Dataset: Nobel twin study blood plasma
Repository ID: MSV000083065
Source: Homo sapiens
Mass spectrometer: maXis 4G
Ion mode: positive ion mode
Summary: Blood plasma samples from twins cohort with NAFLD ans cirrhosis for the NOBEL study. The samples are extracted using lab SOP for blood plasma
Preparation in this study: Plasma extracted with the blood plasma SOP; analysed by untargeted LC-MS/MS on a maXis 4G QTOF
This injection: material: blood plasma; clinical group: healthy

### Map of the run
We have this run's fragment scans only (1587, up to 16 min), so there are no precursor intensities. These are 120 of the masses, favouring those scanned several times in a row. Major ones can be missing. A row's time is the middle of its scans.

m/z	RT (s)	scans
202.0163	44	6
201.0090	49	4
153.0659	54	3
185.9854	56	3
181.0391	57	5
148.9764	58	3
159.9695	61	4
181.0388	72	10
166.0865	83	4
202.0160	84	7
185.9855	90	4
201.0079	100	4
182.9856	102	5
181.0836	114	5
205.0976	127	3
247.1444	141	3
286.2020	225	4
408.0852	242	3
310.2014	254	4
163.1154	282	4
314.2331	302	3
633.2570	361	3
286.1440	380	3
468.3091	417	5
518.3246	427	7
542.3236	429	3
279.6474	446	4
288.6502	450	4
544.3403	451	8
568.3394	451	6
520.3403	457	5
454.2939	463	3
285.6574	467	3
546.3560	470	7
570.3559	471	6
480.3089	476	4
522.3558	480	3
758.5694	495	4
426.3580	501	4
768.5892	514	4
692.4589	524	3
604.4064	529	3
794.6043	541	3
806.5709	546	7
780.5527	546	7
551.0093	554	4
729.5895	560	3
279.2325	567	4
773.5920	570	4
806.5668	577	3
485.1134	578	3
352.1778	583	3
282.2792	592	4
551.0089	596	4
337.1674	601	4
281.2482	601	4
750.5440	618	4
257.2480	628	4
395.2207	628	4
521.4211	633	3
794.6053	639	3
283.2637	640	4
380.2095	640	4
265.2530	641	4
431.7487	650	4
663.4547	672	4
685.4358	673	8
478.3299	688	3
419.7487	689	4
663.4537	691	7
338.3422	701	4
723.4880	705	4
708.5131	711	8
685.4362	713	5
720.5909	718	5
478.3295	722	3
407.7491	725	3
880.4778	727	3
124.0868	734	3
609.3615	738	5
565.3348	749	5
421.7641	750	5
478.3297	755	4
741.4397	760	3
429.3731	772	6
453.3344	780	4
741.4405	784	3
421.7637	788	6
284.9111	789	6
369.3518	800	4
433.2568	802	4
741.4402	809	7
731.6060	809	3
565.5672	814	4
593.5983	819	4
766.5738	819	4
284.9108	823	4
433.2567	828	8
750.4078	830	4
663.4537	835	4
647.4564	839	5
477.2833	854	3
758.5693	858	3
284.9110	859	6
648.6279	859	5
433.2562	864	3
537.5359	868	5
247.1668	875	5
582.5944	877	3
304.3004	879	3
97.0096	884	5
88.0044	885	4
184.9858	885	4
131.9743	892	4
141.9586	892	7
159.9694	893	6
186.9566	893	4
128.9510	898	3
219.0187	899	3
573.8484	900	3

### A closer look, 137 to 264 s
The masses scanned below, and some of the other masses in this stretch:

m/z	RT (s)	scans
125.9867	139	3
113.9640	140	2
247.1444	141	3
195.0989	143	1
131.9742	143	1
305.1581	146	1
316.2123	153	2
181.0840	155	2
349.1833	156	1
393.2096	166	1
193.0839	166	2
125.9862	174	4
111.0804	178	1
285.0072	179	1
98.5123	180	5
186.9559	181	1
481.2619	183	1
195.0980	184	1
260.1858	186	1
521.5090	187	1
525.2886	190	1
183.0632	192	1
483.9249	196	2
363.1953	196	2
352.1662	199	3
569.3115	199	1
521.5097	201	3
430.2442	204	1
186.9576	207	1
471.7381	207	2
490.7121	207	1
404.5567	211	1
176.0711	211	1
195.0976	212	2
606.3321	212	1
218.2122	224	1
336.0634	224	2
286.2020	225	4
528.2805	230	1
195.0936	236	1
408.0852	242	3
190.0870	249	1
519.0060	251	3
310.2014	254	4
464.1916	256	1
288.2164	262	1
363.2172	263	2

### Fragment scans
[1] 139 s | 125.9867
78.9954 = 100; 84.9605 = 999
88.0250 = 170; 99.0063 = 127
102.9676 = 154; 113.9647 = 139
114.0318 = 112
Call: Reads as inorganic or metal-containing ion. (p = 0.80)

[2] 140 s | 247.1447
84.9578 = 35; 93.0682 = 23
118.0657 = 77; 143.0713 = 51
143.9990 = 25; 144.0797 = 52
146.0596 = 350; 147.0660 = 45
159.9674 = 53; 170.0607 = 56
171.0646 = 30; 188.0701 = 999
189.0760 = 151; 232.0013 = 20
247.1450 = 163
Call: The ion is C14H19N2O2+. This scan alone may not settle the call. (p = 0.97).
Annotated peaks: 118.0657 C8H8N+; 146.0596 C9H8NO+; 170.0607 C11H8NO+; 188.0701 C11H10NO2+; 247.1450 C14H19N2O2+ precursor

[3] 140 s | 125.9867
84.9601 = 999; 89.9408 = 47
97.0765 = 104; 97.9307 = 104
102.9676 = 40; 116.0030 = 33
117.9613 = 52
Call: Reads as inorganic or metal-containing ion. (p = 0.80)

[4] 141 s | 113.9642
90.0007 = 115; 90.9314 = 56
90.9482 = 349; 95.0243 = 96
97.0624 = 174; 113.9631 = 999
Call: Reads as iron adduct ion (FeC2H4NO+). This scan alone may not settle the call. (p = 0.94)

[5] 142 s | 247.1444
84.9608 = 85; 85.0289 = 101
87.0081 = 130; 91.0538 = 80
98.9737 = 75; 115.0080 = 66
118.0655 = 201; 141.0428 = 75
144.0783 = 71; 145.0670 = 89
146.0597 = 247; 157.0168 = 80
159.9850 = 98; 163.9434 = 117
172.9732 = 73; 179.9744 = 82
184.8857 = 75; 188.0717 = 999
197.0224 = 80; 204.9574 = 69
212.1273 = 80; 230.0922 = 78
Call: The ion is C14H19N2O2+. (p = 0.98).
Annotated peaks: 85.0289 C4H5O2+; 91.0538 C7H7+; 118.0655 C8H8N+; 146.0597 C9H8NO+; 188.0717 C11H10NO2+

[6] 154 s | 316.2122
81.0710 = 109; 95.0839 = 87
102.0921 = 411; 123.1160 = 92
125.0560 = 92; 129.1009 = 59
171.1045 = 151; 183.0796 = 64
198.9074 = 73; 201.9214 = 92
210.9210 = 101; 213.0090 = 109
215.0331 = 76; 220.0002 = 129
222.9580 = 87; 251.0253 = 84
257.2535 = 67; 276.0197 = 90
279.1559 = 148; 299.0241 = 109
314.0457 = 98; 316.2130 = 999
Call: Ion formula probably C16H30NO5+. This scan alone may not settle the call.

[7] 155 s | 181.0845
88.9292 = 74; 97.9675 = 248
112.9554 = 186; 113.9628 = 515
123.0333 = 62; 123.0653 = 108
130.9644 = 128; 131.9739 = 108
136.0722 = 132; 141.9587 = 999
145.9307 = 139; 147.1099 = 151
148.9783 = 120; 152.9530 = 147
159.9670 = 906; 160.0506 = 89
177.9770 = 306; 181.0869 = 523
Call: Reads as inorganic or metal-containing ion. This scan alone may not settle the call. (p = 0.72)

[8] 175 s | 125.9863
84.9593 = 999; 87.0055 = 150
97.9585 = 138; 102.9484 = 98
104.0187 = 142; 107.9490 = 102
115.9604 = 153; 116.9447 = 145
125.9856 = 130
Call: Reads as inorganic or metal-containing ion. (p = 0.80)

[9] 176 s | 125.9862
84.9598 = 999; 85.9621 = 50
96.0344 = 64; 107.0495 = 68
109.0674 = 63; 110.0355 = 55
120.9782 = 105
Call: Reads as inorganic or metal-containing ion. This scan alone may not settle the call. (p = 0.78)

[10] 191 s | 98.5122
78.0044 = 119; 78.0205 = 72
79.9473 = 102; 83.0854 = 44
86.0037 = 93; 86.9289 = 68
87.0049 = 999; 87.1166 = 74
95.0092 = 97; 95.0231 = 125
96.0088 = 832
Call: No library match. No formula scored well.

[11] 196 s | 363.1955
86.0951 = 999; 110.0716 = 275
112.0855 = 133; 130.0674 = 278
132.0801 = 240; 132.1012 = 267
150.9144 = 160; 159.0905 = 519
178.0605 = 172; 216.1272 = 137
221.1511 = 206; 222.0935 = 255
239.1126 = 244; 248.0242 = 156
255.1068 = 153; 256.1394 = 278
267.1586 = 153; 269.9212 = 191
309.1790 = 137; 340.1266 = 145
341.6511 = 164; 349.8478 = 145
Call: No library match. No formula scored well.

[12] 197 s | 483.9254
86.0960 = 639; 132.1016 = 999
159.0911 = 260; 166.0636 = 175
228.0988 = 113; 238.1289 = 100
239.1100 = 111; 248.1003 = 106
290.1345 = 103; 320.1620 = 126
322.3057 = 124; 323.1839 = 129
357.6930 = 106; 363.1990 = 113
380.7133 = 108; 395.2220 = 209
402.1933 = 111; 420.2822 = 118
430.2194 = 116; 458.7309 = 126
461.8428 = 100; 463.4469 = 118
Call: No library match. No formula scored well.

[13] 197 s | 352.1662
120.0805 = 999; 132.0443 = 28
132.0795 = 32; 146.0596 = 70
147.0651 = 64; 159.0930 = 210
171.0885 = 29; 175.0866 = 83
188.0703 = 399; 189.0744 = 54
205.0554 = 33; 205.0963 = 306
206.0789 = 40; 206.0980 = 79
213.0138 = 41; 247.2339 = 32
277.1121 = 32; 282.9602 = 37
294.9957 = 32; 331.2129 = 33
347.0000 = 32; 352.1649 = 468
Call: [M+H]+ of C20H21N3O3; a weak lead is H-phe-trp-oh, NC(Cc1ccccc1)C(=O)NC(Cc1c[nH]c2ccccc12)C(=O)O or something close to it. This scan alone may not settle the call. (p = 0.69).
Annotated peaks: 120.0805 C8H10N+; 146.0596 C9H8NO+; 175.0866 C10H11N2O+; 188.0703 C11H10NO2+; 205.0963 C11H13N2O2+; 352.1649 C20H22N3O3+ precursor
Chance of each structure for C20H21N3O3 [M+H]+: H-phe-trp-oh, NC(Cc1ccccc1)C(=O)NC(Cc1c[nH]c2ccccc12)C(=O)O, p=43%; other, p=57%

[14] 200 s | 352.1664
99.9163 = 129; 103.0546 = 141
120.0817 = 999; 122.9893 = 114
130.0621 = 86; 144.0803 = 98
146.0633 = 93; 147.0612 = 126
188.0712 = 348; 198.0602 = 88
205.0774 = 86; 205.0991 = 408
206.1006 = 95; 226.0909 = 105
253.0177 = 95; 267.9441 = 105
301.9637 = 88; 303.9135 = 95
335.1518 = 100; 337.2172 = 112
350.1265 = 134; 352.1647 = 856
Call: [M+H]+ of C20H21N3O3; a weak lead is H-phe-trp-oh, NC(Cc1ccccc1)C(=O)NC(Cc1c[nH]c2ccccc12)C(=O)O or something close to it. (p = 0.58). Class: Carboxylic acids and derivatives.
Annotated peaks: 103.0546 C8H7+; 120.0817 C8H10N+; 144.0803 C10H10N+; 188.0712 C11H10NO2+; 352.1647 C20H22N3O3+ precursor
Chance of each structure for C20H21N3O3 [M+H]+: H-phe-trp-oh, NC(Cc1ccccc1)C(=O)NC(Cc1c[nH]c2ccccc12)C(=O)O, p=33%; other, p=67%

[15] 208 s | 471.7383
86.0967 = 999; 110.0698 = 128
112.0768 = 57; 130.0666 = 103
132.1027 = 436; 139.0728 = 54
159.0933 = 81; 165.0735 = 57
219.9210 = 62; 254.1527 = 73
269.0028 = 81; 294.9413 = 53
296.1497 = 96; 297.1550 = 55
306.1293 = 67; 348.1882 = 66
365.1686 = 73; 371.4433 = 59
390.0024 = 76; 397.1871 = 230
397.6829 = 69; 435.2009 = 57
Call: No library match. No formula scored well.

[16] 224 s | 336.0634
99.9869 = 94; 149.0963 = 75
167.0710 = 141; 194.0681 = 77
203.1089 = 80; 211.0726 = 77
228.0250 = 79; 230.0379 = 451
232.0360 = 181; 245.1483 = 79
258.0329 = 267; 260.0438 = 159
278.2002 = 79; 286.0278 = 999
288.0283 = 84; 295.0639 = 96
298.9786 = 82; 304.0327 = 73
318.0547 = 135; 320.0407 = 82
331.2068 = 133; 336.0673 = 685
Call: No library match. No formula scored well.

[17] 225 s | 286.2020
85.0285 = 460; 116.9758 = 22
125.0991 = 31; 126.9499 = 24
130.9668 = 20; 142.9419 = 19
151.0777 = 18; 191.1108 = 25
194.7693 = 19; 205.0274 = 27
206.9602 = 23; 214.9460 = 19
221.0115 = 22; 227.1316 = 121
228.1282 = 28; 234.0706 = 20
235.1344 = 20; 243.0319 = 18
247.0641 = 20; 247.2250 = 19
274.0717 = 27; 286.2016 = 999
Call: The ion is C15H28NO4+. (p = 1.00). Class: Fatty Acyls.
Annotated peaks: 85.0285 C4H5O2+; 286.2016 C15H28NO4+ precursor

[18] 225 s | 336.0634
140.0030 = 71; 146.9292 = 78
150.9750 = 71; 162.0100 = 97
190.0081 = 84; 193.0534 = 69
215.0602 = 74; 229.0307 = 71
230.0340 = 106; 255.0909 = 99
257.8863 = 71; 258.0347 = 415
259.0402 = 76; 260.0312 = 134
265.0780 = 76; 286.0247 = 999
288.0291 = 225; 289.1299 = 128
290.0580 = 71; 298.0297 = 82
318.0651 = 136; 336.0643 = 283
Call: Ion formula probably C16H15ClNO5+. This scan alone may not settle the call.

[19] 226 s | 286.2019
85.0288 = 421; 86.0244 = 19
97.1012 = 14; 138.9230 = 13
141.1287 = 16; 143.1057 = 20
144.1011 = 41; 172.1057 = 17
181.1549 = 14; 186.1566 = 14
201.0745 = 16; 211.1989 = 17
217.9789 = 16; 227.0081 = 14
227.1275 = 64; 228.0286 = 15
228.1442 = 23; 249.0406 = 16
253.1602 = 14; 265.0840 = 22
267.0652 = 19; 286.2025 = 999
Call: Level 3: CAR 8:1 | C15H27NO4 | [M+H]+.
Annotated peaks: 85.0288 C4H5O2+; 86.0244 C3H4NO2+; 144.1011 C7H14NO2+; 227.1275 C12H19O4+; 286.2025 C15H28NO4+ precursor

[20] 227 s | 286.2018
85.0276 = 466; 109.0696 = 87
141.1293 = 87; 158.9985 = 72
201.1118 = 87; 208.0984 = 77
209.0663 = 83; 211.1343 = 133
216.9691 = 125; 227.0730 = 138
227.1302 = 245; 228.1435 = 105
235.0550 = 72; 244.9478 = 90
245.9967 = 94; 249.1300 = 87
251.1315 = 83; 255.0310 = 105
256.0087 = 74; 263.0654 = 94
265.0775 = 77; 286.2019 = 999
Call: Ion formula probably C15H28NO4+.

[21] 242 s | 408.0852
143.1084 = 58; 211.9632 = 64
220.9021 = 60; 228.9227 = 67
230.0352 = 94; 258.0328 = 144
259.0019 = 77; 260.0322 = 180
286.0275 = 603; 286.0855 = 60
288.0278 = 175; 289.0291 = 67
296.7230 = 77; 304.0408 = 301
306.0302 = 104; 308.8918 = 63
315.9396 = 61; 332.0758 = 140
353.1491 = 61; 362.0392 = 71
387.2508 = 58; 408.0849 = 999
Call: [M+H]+ of C19H18ClNO7; best candidate, uncertain: CCOC(=O)c1c(COCC(=O)O)nc(C)c(C(=O)O)c1-c1ccccc1Cl. (p = 0.68). Class: Benzene and substituted derivatives.
Annotated peaks: 258.0328 C14H9ClNO2+; 259.0019 C10H8ClO6+; 260.0322 C10H11ClNO5+; 286.0275 C15H9ClNO3+; 288.0278 C11H11ClNO6+; 306.0302 C18H9ClNO2+; 332.0758 C16H14NO7+; 408.0849 C19H19ClNO7+ precursor
Chance of each structure for C19H18ClNO7 [M+H]+: CCOC(=O)c1c(COCC(=O)O)nc(C)c(C(=O)O)c1-c1ccccc1Cl, p=68%; other, p=32%

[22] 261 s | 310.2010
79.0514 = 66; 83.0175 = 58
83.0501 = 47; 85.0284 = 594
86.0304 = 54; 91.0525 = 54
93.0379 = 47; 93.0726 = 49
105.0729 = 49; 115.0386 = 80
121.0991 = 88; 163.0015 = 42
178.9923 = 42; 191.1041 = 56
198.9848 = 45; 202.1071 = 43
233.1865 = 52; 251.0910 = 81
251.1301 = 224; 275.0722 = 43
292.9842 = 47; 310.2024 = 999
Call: The ion is C17H28NO4+. (p = 0.97). Class: Fatty Acyls.
Annotated peaks: 83.0501 C5H7O+; 85.0284 C4H5O2+; 115.0386 C5H7O3+; 202.1071 C9H16NO4+; 310.2024 C17H28NO4+ precursor

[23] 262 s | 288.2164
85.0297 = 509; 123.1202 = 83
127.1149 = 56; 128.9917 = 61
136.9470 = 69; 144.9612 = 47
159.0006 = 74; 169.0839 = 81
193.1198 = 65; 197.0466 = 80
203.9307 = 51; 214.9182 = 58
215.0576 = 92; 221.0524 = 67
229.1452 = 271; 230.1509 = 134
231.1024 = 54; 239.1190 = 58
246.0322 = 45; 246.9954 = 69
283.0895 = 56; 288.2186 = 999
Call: The ion is C15H30NO4+.

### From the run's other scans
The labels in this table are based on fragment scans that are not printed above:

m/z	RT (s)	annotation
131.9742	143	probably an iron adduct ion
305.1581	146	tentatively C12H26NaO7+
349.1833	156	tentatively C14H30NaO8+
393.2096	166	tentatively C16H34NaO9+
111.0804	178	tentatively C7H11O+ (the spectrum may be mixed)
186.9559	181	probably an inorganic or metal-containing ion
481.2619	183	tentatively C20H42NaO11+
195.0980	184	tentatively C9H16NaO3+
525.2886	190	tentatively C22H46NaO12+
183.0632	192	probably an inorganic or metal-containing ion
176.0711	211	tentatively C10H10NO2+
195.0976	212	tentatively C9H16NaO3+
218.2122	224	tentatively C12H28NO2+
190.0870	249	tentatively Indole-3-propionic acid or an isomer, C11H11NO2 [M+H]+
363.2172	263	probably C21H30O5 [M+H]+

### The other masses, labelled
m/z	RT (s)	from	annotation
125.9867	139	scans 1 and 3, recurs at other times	probably an inorganic or metal-containing ion (perhaps background, or a peak's tail)
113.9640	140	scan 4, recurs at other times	probably an iron adduct ion (perhaps background, or a peak's tail)
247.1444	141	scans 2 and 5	probably C14H19N2O2+
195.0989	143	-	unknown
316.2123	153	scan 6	tentatively C16H30NO5+
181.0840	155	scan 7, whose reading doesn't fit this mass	unknown
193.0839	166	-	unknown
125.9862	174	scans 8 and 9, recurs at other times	probably an inorganic or metal-containing ion (perhaps background, or a peak's tail)
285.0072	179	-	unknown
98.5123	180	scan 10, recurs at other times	unknown (perhaps background, or a peak's tail)
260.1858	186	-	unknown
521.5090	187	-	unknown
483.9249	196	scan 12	unknown
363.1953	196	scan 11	unknown
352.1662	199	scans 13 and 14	tentatively H-phe-trp-oh or an isomer, C20H21N3O3 [M+H]+
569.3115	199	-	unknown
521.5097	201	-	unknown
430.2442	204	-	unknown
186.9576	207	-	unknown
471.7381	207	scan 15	unknown
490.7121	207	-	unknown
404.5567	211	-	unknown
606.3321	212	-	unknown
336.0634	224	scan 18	tentatively C16H15ClNO5+
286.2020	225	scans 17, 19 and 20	CAR 8:1, C15H27NO4 [M+H]+
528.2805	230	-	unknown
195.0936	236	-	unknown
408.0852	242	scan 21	tentatively CCOC(=O)c1c(COCC(=O)O)nc(C)c(C(=O)O)c1-c1ccccc1Cl, C19H18ClNO7 [M+H]+
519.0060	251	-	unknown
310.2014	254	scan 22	C17H28NO4+
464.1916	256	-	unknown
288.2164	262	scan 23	probably C15H30NO4+